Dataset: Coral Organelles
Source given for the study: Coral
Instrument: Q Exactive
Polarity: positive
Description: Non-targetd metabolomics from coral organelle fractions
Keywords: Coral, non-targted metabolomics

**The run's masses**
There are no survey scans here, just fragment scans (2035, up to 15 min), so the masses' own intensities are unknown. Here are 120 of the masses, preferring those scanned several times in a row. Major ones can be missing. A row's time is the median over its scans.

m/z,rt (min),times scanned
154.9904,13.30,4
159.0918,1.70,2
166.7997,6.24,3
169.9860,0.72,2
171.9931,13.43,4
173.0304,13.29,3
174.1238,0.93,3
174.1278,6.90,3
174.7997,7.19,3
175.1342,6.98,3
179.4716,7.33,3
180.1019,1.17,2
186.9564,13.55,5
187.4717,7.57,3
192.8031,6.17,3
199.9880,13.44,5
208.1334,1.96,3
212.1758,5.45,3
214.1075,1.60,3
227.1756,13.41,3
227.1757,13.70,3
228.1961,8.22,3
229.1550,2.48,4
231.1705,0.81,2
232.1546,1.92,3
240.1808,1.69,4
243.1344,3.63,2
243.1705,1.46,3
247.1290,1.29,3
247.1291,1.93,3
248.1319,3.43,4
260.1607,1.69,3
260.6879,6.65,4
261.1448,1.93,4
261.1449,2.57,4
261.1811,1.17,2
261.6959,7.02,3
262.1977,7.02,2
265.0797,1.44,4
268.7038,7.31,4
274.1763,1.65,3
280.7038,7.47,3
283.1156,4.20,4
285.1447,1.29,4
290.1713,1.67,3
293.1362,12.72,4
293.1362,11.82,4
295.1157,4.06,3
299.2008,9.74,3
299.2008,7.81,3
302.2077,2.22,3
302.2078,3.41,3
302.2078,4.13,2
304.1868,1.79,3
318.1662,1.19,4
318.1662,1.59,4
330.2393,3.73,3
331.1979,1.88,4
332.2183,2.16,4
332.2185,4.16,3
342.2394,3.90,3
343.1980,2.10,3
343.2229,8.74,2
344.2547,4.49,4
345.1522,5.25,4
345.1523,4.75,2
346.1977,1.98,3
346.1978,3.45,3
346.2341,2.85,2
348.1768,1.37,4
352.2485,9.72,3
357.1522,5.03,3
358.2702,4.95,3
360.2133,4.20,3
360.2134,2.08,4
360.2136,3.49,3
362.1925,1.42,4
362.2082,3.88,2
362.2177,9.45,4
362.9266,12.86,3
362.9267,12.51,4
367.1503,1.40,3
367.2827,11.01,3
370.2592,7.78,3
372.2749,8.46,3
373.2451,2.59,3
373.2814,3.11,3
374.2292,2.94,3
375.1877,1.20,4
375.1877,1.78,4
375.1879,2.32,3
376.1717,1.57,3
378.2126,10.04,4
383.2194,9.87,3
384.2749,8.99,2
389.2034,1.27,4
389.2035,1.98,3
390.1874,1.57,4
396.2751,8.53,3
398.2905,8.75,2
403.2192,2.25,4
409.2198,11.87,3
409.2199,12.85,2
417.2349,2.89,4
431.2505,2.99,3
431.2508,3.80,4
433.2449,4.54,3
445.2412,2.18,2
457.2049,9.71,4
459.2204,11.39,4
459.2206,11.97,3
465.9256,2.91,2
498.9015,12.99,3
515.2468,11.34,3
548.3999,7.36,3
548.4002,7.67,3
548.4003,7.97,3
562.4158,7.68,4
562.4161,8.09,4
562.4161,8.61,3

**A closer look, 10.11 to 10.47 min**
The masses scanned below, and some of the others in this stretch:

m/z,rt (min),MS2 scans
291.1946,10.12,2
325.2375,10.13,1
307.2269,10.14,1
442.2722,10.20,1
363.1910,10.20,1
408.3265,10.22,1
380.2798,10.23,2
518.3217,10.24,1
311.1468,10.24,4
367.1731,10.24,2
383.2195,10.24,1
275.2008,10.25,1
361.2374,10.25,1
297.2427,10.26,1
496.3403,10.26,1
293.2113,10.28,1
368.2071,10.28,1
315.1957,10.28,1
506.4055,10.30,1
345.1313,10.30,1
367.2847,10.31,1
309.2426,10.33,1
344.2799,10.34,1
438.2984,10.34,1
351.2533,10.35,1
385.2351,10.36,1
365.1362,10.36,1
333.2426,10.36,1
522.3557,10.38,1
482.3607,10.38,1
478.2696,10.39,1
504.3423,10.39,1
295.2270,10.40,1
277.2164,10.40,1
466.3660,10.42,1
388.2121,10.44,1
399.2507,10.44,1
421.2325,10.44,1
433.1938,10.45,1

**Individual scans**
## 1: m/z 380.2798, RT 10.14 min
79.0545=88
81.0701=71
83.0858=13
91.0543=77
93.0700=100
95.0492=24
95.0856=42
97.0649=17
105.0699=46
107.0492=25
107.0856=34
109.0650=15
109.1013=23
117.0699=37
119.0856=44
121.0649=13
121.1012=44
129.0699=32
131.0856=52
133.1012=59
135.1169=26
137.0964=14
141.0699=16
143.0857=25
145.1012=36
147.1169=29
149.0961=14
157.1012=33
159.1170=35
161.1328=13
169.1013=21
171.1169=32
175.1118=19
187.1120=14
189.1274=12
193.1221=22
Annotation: Ion formula C22H38NO4+; adduct and structure open. A better scan would help confirm this. Estimated probability 0.98.
Peaks: 79.0545 C6H7+; 81.0701 C6H9+; 83.0858 C6H11+; 91.0543 C7H7+; 93.0700 C7H9+; 95.0492 C6H7O+; 95.0856 C7H11+; 97.0649 C6H9O+; 105.0699 C8H9+; 107.0492 C7H7O+; 107.0856 C8H11+; 109.0650 C7H9O+; 109.1013 C8H13+; 117.0699 C9H9+; 119.0856 C9H11+; 121.0649 C8H9O+; 121.1012 C9H13+; 129.0699 C10H9+; 131.0856 C10H11+; 133.1012 C10H13+; 135.1169 C10H15+; 137.0964 C9H13O+; 141.0699 C11H9+; 143.0857 C11H11+; 145.1012 C11H13+; 147.1169 C11H15+; 149.0961 C10H13O+; 157.1012 C12H13+; 159.1170 C12H15+; 161.1328 C12H17+; 169.1013 C13H13+; 171.1169 C13H15+; 175.1118 C12H15O+; 187.1120 C13H15O+; 189.1274 C13H17O+ loss of C9H21NO3; 193.1221 C12H17O2+ loss of C10H21NO2

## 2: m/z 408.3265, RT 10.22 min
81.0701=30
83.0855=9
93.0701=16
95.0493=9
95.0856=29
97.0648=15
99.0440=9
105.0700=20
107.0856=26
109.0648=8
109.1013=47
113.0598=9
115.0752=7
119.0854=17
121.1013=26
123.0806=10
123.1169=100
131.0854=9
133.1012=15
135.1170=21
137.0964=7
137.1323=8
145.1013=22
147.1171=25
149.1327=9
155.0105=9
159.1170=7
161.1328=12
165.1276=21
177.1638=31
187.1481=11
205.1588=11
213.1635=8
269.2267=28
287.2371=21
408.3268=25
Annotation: Ion formula C28H42NO+; adduct and structure open. Estimated probability 0.95.
Peaks: 81.0701 C6H9+; 83.0855 C6H11+; 93.0701 C7H9+; 95.0493 C6H7O+; 95.0856 C7H11+; 97.0648 C6H9O+; 105.0700 C8H9+; 107.0856 C8H11+; 109.0648 C7H9O+; 109.1013 C8H13+; 119.0854 C9H11+; 121.1013 C9H13+; 123.0806 C8H11O+; 123.1169 C9H15+; 131.0854 C10H11+; 133.1012 C10H13+; 135.1170 C10H15+; 137.0964 C9H13O+; 137.1323 C10H17+; 145.1013 C11H13+; 147.1171 C11H15+; 149.1327 C11H17+; 159.1170 C12H15+; 161.1328 C12H17+; 165.1276 C11H17O+; 177.1638 C13H21+; 187.1481 C14H19+; 205.1588 C14H21O+; 213.1635 C16H21+ loss of C12H21NO; 269.2267 C20H29+ loss of C8H13NO; 287.2371 C20H31O+ loss of C8H11N; 408.3268 C28H42NO+ precursor

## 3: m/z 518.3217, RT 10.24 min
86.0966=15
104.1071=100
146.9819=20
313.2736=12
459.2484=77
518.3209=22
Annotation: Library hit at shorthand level: LPC 16:0 | C24H50NO7P | [M+Na]+.
Peaks: 86.0966 C5H12N+; 104.1071 C5H14NO+; 146.9819 C2H5NaO4P+; 313.2736 C19H37O3+; 459.2484 C21H41NaO7P+ loss of C3H9N; 518.3209 C24H50NNaO7P+ precursor

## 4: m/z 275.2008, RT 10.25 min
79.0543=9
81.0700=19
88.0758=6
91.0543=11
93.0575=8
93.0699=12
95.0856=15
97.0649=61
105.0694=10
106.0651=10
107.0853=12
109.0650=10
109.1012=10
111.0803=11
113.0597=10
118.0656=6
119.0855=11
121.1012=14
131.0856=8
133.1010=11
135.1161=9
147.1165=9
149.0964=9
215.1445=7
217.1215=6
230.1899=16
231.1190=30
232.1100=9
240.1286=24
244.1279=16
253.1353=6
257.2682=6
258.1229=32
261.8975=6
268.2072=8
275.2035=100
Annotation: By mass alone: 149.0964 C10H13O+, 147.1165 C11H15+, 133.1010 C10H13+, 131.0856 C10H11+, 121.1012 C9H13+, 119.0855 C9H11+, 113.0597 C6H9O2+, 111.0803 C7H11O+, 109.1012 C8H13+, 109.0650 C7H9O+, 107.0853 C8H11+, 97.0649 C6H9O+, 95.0856 C7H11+, 93.0699 C7H9+, 91.0543 C7H7+, 81.0700 C6H9+, 79.0543 C6H7+. Commonly read as 91.0543 (benzyl or tropylium), though other structures fit.

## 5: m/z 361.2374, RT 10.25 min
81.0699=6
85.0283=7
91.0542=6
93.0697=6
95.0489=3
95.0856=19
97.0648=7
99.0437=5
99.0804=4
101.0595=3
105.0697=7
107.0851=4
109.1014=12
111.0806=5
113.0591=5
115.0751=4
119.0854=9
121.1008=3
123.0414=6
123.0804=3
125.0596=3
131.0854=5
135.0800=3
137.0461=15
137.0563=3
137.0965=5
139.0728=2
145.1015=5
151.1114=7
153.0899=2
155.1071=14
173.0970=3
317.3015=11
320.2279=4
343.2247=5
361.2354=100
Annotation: By mass alone: 155.1071 C9H15O2+, 151.1114 C10H15O+, 145.1015 C11H13+, 137.0965 C9H13O+, 137.0461 C5H5N4O+, 131.0854 C10H11+, 125.0596 C7H9O2+, 123.0804 C8H11O+, 121.1008 C9H13+, 119.0854 C9H11+, 115.0751 C6H11O2+, 111.0806 C7H11O+, 109.1014 C8H13+, 107.0851 C8H11+, 105.0697 C8H9+, 101.0595 C5H9O2+, 99.0804 C6H11O+, 99.0437 C5H7O2+, 97.0648 C6H9O+, 95.0856 C7H11+, 95.0489 C6H7O+, 93.0697 C7H9+, 91.0542 C7H7+, 85.0283 C4H5O2+, 81.0699 C6H9+. Commonly read as 91.0542 (benzyl or tropylium), though other structures fit.

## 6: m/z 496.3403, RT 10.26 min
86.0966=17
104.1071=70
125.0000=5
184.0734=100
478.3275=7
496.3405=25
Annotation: Comes out with scan 3, and the two masses fit one molecule, C24H50NO7P, as [M+Na]+ there and [M+H]+ here. Lipid: LPC 16:0 (C24H50NO7P, [M+H]+). The spectrum gives chain length, not branching or attachment site.
Peaks: 86.0966 C5H12N+; 104.1071 C5H14NO+; 125.0000 C2H6O4P+; 184.0734 C5H15NO4P+; 496.3405 C24H51NO7P+ precursor

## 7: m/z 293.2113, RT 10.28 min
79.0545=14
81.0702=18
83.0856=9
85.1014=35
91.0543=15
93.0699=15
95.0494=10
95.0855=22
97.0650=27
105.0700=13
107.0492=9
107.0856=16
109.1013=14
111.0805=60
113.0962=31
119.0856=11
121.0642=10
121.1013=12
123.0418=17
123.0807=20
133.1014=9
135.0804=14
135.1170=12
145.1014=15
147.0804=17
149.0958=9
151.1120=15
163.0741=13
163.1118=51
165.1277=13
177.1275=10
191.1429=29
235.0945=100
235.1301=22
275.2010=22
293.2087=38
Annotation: Ion formula C18H29O3+; adduct and structure open. Estimated probability 1.00.
Peaks: 79.0545 C6H7+; 81.0702 C6H9+; 83.0856 C6H11+; 85.1014 C6H13+; 91.0543 C7H7+; 93.0699 C7H9+; 95.0494 C6H7O+ loss of C12H22O2; 95.0855 C7H11+ loss of C11H18O3; 97.0650 C6H9O+ loss of C12H20O2; 105.0700 C8H9+ loss of C10H20O3; 107.0492 C7H7O+ loss of C11H22O2; 107.0856 C8H11+ loss of C10H18O3; 109.1013 C8H13+ loss of C10H16O3; 111.0805 C7H11O+ loss of C11H18O2; 113.0962 C7H13O+ loss of C11H16O2; 119.0856 C9H11+ loss of C9H18O3; 121.0642 C8H9O+ loss of C10H20O2; 121.1013 C9H13+ loss of C9H16O3; 123.0807 C8H11O+ loss of C10H18O2; 133.1014 C10H13+ loss of C8H16O3; 135.0804 C9H11O+ loss of C9H18O2; 135.1170 C10H15+ loss of C8H14O3; 145.1014 C11H13+ loss of C7H16O3; 147.0804 C10H11O+ loss of C8H18O2; 149.0958 C10H13O+ loss of C8H16O2; 151.1120 C10H15O+ loss of C8H14O2; 163.1118 C11H15O+ loss of C7H14O2; 165.1277 C11H17O+ loss of C7H12O2; 177.1275 C12H17O+ loss of C6H12O2; 191.1429 C13H19O+ loss of C5H10O2; 275.2010 C18H27O2+ loss of H2O; 293.2087 C18H29O3+ precursor

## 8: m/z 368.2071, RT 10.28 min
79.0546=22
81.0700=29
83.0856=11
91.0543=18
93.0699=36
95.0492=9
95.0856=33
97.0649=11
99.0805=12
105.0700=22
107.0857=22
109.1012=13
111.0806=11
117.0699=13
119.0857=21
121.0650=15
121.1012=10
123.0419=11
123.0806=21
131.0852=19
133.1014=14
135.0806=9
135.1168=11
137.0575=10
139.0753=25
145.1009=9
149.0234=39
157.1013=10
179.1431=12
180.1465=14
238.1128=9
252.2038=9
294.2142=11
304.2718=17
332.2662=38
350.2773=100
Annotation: C19H30NO6+; most likely C19H26O6 as [M+NH4]+. No structure assigned. A better scan would help confirm this. Estimated probability 0.90.
Peaks: 79.0546 C6H7+; 81.0700 C6H9+; 83.0856 C6H11+; 91.0543 C7H7+; 93.0699 C7H9+; 95.0492 C6H7O+; 95.0856 C7H11+; 97.0649 C6H9O+; 99.0805 C6H11O+; 105.0700 C8H9+; 107.0857 C8H11+; 109.1012 C8H13+; 111.0806 C7H11O+; 117.0699 C9H9+; 119.0857 C9H11+; 121.0650 C8H9O+; 121.1012 C9H13+; 123.0806 C8H11O+; 131.0852 C10H11+; 133.1014 C10H13+; 135.0806 C9H11O+; 135.1168 C10H15+; 139.0753 C8H11O2+; 145.1009 C11H13+; 149.0234 C8H5O3+; 157.1013 C12H13+; 179.1431 C12H19O+ loss of C7H11NO5

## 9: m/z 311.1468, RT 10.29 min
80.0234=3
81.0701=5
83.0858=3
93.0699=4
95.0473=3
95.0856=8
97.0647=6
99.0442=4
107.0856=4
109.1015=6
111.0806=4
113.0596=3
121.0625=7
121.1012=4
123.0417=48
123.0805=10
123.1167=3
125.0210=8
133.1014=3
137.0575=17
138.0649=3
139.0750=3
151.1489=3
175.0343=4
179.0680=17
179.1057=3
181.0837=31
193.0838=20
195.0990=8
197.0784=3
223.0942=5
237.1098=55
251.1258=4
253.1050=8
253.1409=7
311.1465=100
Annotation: C14H24NaO6+; most likely C14H24O6 as [M+Na]+. No structure assigned. Estimated probability 0.86.
Peaks: 81.0701 C6H9+; 83.0858 C6H11+; 93.0699 C7H9+; 95.0473 C4H8NaO+; 95.0856 C7H11+; 97.0647 C6H9O+; 99.0442 C5H7O2+; 107.0856 C8H11+; 109.1015 C8H13+; 111.0806 C7H11O+; 113.0596 C6H9O2+ loss of C8H15NaO4; 121.0625 C6H10NaO+ loss of C8H14O5; 121.1012 C9H13+ loss of C5H11NaO6; 123.0417 C5H8NaO2+ loss of C9H16O4; 123.0805 C8H11O+ loss of C6H13NaO5; 123.1167 C9H15+ loss of C5H9NaO6; 125.0210 C4H6NaO3+ loss of C10H18O3; 133.1014 C10H13+; 137.0575 C6H10NaO2+ loss of C8H14O4; 139.0750 C8H11O2+ loss of C6H13NaO4; 151.1489 C11H19+ loss of C3H5NaO6; 179.0680 C8H12NaO3+ loss of C6H12O3; 181.0837 C8H14NaO3+ loss of C6H10O3; 193.0838 C9H14NaO3+ loss of C5H10O3; 195.0990 C9H16NaO3+ loss of C5H8O3; 197.0784 C8H14NaO4+ loss of C6H10O2; 223.0942 C10H16NaO4+ loss of C4H8O2; 237.1098 C11H18NaO4+ loss of C3H6O2; 251.1258 C12H20NaO4+ loss of C2H4O2; 253.1050 C11H18NaO5+ loss of C3H6O; 253.1409 C12H22NaO4+ loss of C2H2O2; 311.1465 C14H24NaO6+ precursor

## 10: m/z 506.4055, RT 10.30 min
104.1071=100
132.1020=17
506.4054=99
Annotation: Level 4: C27H56NO7+.

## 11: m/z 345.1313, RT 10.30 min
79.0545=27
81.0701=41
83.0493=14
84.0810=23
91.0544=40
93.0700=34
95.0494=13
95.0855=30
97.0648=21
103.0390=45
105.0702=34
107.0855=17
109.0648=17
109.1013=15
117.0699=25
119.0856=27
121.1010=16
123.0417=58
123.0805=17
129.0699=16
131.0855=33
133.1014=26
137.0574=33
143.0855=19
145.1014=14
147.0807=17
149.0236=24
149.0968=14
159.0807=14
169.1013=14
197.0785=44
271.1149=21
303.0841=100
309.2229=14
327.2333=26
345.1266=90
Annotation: Precursor loses C3H6 to 303.0841. By mass alone: 169.1013 C13H13+, 145.1014 C11H13+, 143.0855 C11H11+, 133.1014 C10H13+, 131.0855 C10H11+, 129.0699 C10H9+, 123.0805 C8H11O+, 121.1010 C9H13+, 119.0856 C9H11+, 117.0699 C9H9+, 109.1013 C8H13+, 109.0648 C7H9O+, 107.0855 C8H11+, 105.0702 C8H9+, 103.0390 C4H7O3+, 97.0648 C6H9O+, 95.0855 C7H11+, 95.0494 C6H7O+, 93.0700 C7H9+, 91.0544 C7H7+, 84.0810 C5H10N+, 83.0493 C5H7O+, 81.0701 C6H9+, 79.0545 C6H7+. Commonly read as 91.0544 (benzyl or tropylium), 84.0810 (lysine or pipecolate immonium), though other structures fit.

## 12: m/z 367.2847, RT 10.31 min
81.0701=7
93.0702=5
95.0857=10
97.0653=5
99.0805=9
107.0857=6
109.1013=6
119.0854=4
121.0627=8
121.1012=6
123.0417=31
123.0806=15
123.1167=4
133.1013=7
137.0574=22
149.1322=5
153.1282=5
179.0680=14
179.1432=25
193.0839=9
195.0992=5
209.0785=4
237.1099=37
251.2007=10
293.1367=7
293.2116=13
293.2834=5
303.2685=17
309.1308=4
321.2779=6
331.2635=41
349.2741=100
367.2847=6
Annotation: C22H39O4+; most likely C22H38O4 as [M+H]+. No structure assigned. Estimated probability 0.87.
Peaks: 81.0701 C6H9+; 93.0702 C7H9+; 95.0857 C7H11+; 97.0653 C6H9O+; 99.0805 C6H11O+; 107.0857 C8H11+; 109.1013 C8H13+; 119.0854 C9H11+; 121.1012 C9H13+; 123.0806 C8H11O+; 123.1167 C9H15+; 133.1013 C10H13+; 149.1322 C11H17+; 153.1282 C10H17O+; 179.1432 C12H19O+ loss of C10H20O3; 251.2007 C16H27O2+ loss of C6H12O2; 293.2116 C18H29O3+ loss of C4H10O; 293.2834 C20H37O+ loss of C2H2O3; 303.2685 C21H35O+ loss of CH2O2 + H2O; 331.2635 C22H35O2+ loss of 2 H2O; 349.2741 C22H37O3+ loss of H2O; 367.2847 C22H39O4+ precursor

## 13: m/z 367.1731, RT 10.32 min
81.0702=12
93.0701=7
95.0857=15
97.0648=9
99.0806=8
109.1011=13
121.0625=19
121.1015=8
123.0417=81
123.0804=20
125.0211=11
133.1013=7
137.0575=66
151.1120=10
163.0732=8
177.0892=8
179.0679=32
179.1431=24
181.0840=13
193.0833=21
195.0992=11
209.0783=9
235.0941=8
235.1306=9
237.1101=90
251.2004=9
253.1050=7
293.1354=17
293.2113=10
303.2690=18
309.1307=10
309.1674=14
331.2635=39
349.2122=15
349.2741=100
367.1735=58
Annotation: C17H28NaO7+; most likely C17H28O7 as [M+Na]+. No structure assigned. A better scan would help confirm this. Estimated probability 0.79.
Peaks: 81.0702 C6H9+; 93.0701 C7H9+; 95.0857 C7H11+; 97.0648 C6H9O+; 99.0806 C6H11O+; 109.1011 C8H13+; 121.0625 C6H10NaO+; 121.1015 C9H13+; 123.0417 C5H8NaO2+; 123.0804 C8H11O+; 125.0211 C4H6NaO3+; 133.1013 C10H13+; 137.0575 C6H10NaO2+; 151.1120 C10H15O+; 163.0732 C8H12NaO2+; 177.0892 C9H14NaO2+ loss of C8H14O5; 179.0679 C8H12NaO3+ loss of C9H16O4; 179.1431 C12H19O+ loss of C5H9NaO6; 181.0840 C8H14NaO3+ loss of C9H14O4; 193.0833 C9H14NaO3+ loss of C8H14O4; 195.0992 C9H16NaO3+ loss of C8H12O4; 209.0783 C9H14NaO4+ loss of C8H14O3; 235.0941 C11H16NaO4+ loss of C6H12O3; 235.1306 C12H20NaO3+ loss of C5H8O4; 237.1101 C11H18NaO4+ loss of C6H10O3; 253.1050 C11H18NaO5+ loss of C6H10O2; 293.1354 C14H22NaO5+ loss of C3H6O2; 309.1307 C14H22NaO6+ loss of C3H6O; 309.1674 C15H26NaO5+ loss of C2H2O2; 367.1735 C17H28NaO7+ precursor

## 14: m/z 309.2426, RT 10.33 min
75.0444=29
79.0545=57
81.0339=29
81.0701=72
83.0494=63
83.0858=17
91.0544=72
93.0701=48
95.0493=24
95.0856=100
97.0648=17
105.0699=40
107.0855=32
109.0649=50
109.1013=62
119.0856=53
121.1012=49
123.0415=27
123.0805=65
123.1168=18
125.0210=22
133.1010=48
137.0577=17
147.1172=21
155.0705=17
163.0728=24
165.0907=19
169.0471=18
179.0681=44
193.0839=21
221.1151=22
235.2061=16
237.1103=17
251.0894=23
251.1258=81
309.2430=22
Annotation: A weak lead: MG 16:2, C19H34O4, [M+H-H2O]+. Estimated probability 0.53.
Peaks: 75.0444 C3H7O2+; 79.0545 C6H7+; 81.0339 C5H5O+; 81.0701 C6H9+; 83.0494 C5H7O+; 83.0858 C6H11+; 91.0544 C7H7+; 93.0701 C7H9+; 95.0493 C6H7O+; 95.0856 C7H11+; 97.0648 C6H9O+; 105.0699 C8H9+; 107.0855 C8H11+; 109.0649 C7H9O+; 109.1013 C8H13+; 119.0856 C9H11+ loss of C10H22O3; 121.1012 C9H13+ loss of C10H20O3; 123.0805 C8H11O+ loss of C11H22O2; 123.1168 C9H15+ loss of C10H18O3; 133.1010 C10H13+ loss of C9H20O3; 147.1172 C11H15+ loss of C8H18O3; 155.0705 C8H11O3+ loss of C11H22; 165.0907 C10H13O2+ loss of C9H20O; 235.2061 C16H27O+ loss of C3H6O2; 309.2430 C19H33O3+ precursor

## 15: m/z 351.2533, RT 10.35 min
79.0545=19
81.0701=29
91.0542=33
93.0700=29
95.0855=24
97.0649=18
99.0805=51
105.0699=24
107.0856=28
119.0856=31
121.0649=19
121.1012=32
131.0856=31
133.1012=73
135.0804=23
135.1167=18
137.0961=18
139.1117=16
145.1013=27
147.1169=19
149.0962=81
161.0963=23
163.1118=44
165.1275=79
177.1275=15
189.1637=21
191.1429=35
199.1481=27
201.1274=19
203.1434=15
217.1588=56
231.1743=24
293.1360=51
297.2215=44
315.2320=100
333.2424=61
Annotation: Ion formula C21H35O4+; adduct and structure open. Estimated probability 1.00.
Peaks: 79.0545 C6H7+; 81.0701 C6H9+; 91.0542 C7H7+; 93.0700 C7H9+; 95.0855 C7H11+; 97.0649 C6H9O+; 99.0805 C6H11O+; 105.0699 C8H9+; 107.0856 C8H11+; 119.0856 C9H11+; 121.0649 C8H9O+; 121.1012 C9H13+; 131.0856 C10H11+; 133.1012 C10H13+; 135.0804 C9H11O+; 135.1167 C10H15+; 137.0961 C9H13O+; 139.1117 C9H15O+; 145.1013 C11H13+; 147.1169 C11H15+; 149.0962 C10H13O+; 161.0963 C11H13O+ loss of C10H22O3; 163.1118 C11H15O+ loss of C10H20O3; 165.1275 C11H17O+ loss of C10H18O3; 177.1275 C12H17O+ loss of C9H18O3; 189.1637 C14H21+ loss of C7H14O4; 191.1429 C13H19O+ loss of C8H16O3; 203.1434 C14H19O+ loss of C7H16O3; 217.1588 C15H21O+ loss of C6H14O3; 231.1743 C16H23O+ loss of C5H12O3; 297.2215 C21H29O+ loss of 3 H2O; 315.2320 C21H31O2+ loss of 2 H2O; 333.2424 C21H33O3+ loss of H2O

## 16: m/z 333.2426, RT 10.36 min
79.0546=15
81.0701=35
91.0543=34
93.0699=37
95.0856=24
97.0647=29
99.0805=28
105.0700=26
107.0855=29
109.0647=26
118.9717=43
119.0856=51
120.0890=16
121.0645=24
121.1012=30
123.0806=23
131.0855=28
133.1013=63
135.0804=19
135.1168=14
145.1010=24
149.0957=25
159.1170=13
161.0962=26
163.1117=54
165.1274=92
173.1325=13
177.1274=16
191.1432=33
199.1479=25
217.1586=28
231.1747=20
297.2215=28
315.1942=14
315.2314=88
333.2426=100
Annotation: Ion formula C21H33O3+; adduct and structure open. Estimated probability 1.00.
Peaks: 79.0546 C6H7+; 81.0701 C6H9+; 91.0543 C7H7+; 93.0699 C7H9+; 95.0856 C7H11+; 97.0647 C6H9O+; 99.0805 C6H11O+; 105.0700 C8H9+; 107.0855 C8H11+; 109.0647 C7H9O+; 119.0856 C9H11+; 121.0645 C8H9O+; 121.1012 C9H13+; 123.0806 C8H11O+; 131.0855 C10H11+; 133.1013 C10H13+; 135.0804 C9H11O+ loss of C12H22O2; 135.1168 C10H15+ loss of C11H18O3; 145.1010 C11H13+ loss of C10H20O3; 149.0957 C10H13O+ loss of C11H20O2; 159.1170 C12H15+ loss of C9H18O3; 161.0962 C11H13O+ loss of C10H20O2; 163.1117 C11H15O+ loss of C10H18O2; 165.1274 C11H17O+ loss of C10H16O2; 173.1325 C13H17+ loss of C8H16O3; 177.1274 C12H17O+ loss of C9H16O2; 191.1432 C13H19O+ loss of C8H14O2; 199.1479 C15H19+ loss of C6H14O3; 217.1586 C15H21O+ loss of C6H12O2; 231.1747 C16H23O+ loss of C5H10O2; 297.2215 C21H29O+ loss of 2 H2O; 315.2314 C21H31O2+ loss of H2O; 333.2426 C21H33O3+ precursor

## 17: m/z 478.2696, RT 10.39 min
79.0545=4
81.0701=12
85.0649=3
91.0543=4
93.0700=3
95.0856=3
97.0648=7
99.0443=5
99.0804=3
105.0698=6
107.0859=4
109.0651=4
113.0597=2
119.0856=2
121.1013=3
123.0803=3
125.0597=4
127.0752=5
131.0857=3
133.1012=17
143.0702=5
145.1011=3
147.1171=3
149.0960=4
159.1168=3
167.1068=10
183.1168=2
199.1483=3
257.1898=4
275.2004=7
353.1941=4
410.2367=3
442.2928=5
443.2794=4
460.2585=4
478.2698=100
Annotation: Precursor loses H2O to 460.2585, HCl to 442.2928. By mass alone: 167.1068 C10H15O2+, 159.1168 C12H15+, 149.0960 C10H13O+, 147.1171 C11H15+, 145.1011 C11H13+, 143.0702 C7H11O3+, 133.1012 C10H13+, 131.0857 C10H11+, 127.0752 C7H11O2+, 125.0597 C7H9O2+, 123.0803 C8H11O+, 121.1013 C9H13+, 119.0856 C9H11+, 113.0597 C6H9O2+, 109.0651 C7H9O+, 107.0859 C8H11+, 105.0698 C8H9+, 99.0804 C6H11O+, 99.0443 C5H7O2+, 97.0648 C6H9O+, 95.0856 C7H11+, 93.0700 C7H9+, 91.0543 C7H7+, 85.0649 C5H9O+, 81.0701 C6H9+, 79.0545 C6H7+. Commonly read as 91.0543 (benzyl or tropylium), though other structures fit. Formula candidates: C28H36N3O4+ 0.23.

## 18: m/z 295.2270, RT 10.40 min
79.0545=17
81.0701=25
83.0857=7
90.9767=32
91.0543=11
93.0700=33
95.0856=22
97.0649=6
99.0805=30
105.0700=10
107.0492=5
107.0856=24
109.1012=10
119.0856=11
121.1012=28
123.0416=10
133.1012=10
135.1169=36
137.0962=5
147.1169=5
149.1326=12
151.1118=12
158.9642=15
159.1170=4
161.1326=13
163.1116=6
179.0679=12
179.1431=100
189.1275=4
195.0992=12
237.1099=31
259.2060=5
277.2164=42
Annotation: C18H31O3+; most likely C18H30O3 as [M+H]+. No structure assigned. Estimated probability 0.90.
Peaks: 79.0545 C6H7+; 81.0701 C6H9+; 83.0857 C6H11+; 91.0543 C7H7+; 93.0700 C7H9+; 95.0856 C7H11+; 97.0649 C6H9O+ loss of C12H22O2; 99.0805 C6H11O+ loss of C12H20O2; 105.0700 C8H9+ loss of C10H22O3; 107.0492 C7H7O+ loss of C11H24O2; 107.0856 C8H11+ loss of C10H20O3; 109.1012 C8H13+ loss of C10H18O3; 119.0856 C9H11+ loss of C9H20O3; 121.1012 C9H13+ loss of C9H18O3; 133.1012 C10H13+ loss of C8H18O3; 135.1169 C10H15+ loss of C8H16O3; 137.0962 C9H13O+ loss of C9H18O2; 147.1169 C11H15+ loss of C7H16O3; 149.1326 C11H17+ loss of C7H14O3; 151.1118 C10H15O+ loss of C8H16O2; 159.1170 C12H15+; 161.1326 C12H17+ loss of C6H14O3; 163.1116 C11H15O+ loss of C7H16O2; 179.1431 C12H19O+ loss of C6H12O2; 259.2060 C18H27O+ loss of 2 H2O; 277.2164 C18H29O2+ loss of H2O

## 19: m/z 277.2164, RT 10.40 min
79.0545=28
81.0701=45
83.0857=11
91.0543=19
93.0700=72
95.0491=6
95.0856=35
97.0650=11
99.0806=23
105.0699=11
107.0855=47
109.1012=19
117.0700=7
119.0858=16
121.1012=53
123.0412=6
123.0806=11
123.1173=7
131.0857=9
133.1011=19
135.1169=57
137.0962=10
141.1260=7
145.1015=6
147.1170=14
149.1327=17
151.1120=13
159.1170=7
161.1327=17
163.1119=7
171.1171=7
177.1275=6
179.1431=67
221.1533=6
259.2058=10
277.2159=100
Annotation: Appears at about the same time as scan 18, and the two masses fit one molecule, C18H30O3, as [M+H]+ there and [M+H-H2O]+ here. So this ion is probably C18H29O2+.
Peaks: 79.0545 C6H7+ loss of C12H22O2; 81.0701 C6H9+ loss of C12H20O2; 83.0857 C6H11+ loss of C12H18O2; 91.0543 C7H7+ loss of C11H22O2; 93.0700 C7H9+ loss of C11H20O2; 95.0491 C6H7O+ loss of C12H22O; 95.0856 C7H11+ loss of C11H18O2; 97.0650 C6H9O+ loss of C12H20O; 99.0806 C6H11O+ loss of C12H18O; 105.0699 C8H9+ loss of C10H20O2; 107.0855 C8H11+ loss of C10H18O2; 109.1012 C8H13+ loss of C10H16O2; 117.0700 C9H9+ loss of C9H20O2; 119.0858 C9H11+ loss of C9H18O2; 121.1012 C9H13+ loss of C9H16O2; 123.0806 C8H11O+ loss of C10H18O; 123.1173 C9H15+ loss of C9H14O2; 131.0857 C10H11+ loss of C8H18O2; 133.1011 C10H13+ loss of C8H16O2; 135.1169 C10H15+ loss of C8H14O2; 137.0962 C9H13O+ loss of C9H16O; 145.1015 C11H13+ loss of C7H16O2; 147.1170 C11H15+ loss of C7H14O2; 149.1327 C11H17+ loss of C7H12O2; 151.1120 C10H15O+ loss of C8H14O; 159.1170 C12H15+ loss of C6H14O2; 161.1327 C12H17+ loss of C6H12O2; 163.1119 C11H15O+ loss of C7H14O; 177.1275 C12H17O+ loss of C6H12O; 179.1431 C12H19O+ loss of C6H10O; 221.1533 C14H21O2+ loss of C4H8; 259.2058 C18H27O+ loss of H2O; 277.2159 C18H29O2+ precursor

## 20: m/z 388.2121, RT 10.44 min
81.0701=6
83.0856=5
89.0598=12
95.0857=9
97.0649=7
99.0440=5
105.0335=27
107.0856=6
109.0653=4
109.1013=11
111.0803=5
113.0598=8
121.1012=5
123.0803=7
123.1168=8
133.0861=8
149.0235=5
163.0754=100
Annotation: Ion formula C22H30NO5+; adduct and structure open. Estimated probability 0.98.
Peaks: 81.0701 C6H9+; 83.0856 C6H11+; 95.0857 C7H11+; 97.0649 C6H9O+; 99.0440 C5H7O2+; 105.0335 C7H5O+; 107.0856 C8H11+; 109.0653 C7H9O+; 109.1013 C8H13+; 111.0803 C7H11O+; 113.0598 C6H9O2+; 121.1012 C9H13+; 123.0803 C8H11O+; 123.1168 C9H15+; 149.0235 C8H5O3+; 163.0754 C10H11O2+

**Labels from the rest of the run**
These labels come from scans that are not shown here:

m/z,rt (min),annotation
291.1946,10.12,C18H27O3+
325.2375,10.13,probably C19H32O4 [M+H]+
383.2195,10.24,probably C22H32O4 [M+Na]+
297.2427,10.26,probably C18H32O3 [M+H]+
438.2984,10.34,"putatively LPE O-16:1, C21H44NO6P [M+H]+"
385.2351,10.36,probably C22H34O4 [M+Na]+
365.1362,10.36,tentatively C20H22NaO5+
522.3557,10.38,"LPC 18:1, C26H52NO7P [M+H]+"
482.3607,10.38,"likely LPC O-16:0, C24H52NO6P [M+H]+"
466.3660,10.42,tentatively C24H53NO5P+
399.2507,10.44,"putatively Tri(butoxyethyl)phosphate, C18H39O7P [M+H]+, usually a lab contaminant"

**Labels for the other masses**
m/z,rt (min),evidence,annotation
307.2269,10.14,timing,probably [M+H-H2O]+ of the molecule that gives 325.2375 (C19H32O4)
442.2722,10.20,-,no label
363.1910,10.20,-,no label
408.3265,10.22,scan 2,C28H42NO+
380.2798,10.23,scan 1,probably C22H38NO4+
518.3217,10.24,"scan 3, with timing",probably [M+Na]+ of the molecule that gives 496.3403 (LPC 16:0)
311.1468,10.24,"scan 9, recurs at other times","probably C14H24O6 [M+Na]+ (perhaps background, or a peak's tail)"
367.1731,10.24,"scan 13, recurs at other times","probably C17H28O7 [M+Na]+ (perhaps background, or a peak's tail)"
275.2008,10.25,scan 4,no label
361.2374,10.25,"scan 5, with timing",probably [M+H]+ of the molecule that gives 383.2195 (C22H32O4)
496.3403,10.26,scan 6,"LPC 16:0, C24H50NO7P [M+H]+"
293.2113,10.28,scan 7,C18H29O3+
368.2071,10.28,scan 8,probably C19H26O6 [M+NH4]+
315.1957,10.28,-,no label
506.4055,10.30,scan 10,C27H56NO7+
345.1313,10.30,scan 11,no label
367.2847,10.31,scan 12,probably C22H38O4 [M+H]+
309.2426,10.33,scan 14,"tentatively MG 16:2, C19H34O4 [M+H-H2O]+"
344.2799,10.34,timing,probably [M+NH4]+ of the molecule that gives 309.2426 (tentatively MG 16:2)
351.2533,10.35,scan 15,C21H35O4+
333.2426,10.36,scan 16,C21H33O3+
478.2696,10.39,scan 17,no label
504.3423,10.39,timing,probably [M+Na]+ of the molecule that gives 482.3607 (likely LPC O-16:0)
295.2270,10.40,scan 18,probably C18H30O3 [M+H]+
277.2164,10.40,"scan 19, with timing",probably [M+H-H2O]+ of the molecule that gives 295.2270 (C18H30O3)
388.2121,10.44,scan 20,C22H30NO5+
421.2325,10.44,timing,"probably [M+Na]+ of the molecule that gives 399.2507 (putatively Tri(butoxyethyl)phosphate), usually a lab contaminant"
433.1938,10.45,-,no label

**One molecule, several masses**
- At 10.13 min, 2 masses probably come from one molecule, C19H32O4: 325.2375 [M+H]+ and 307.2269 [M+H-H2O]+.
- At 10.24 min, 2 masses probably come from one molecule, C22H32O4: 383.2195 [M+Na]+ and 361.2374 [M+H]+.
- At 10.26 min, 2 masses probably come from one molecule, LPC 16:0 (C24H50NO7P): 496.3403 [M+H]+ and 518.3217 [M+Na]+.
- At 10.33 min, 2 masses probably come from one molecule, tentatively MG 16:2 (C19H34O4): 309.2426 [M+H-H2O]+ and 344.2799 [M+NH4]+.
- At 10.38 min, 2 masses probably come from one molecule, likely LPC O-16:0 (C24H52NO6P): 482.3607 [M+H]+ and 504.3423 [M+Na]+.
- At 10.40 min, 2 masses probably come from one molecule, C18H30O3: 295.2270 [M+H]+ and 277.2164 [M+H-H2O]+.
- At 10.44 min, 2 masses probably come from one molecule, putatively Tri(butoxyethyl)phosphate (C18H39O7P), usually a lab contaminant: 399.2507 [M+H]+ and 421.2325 [M+Na]+.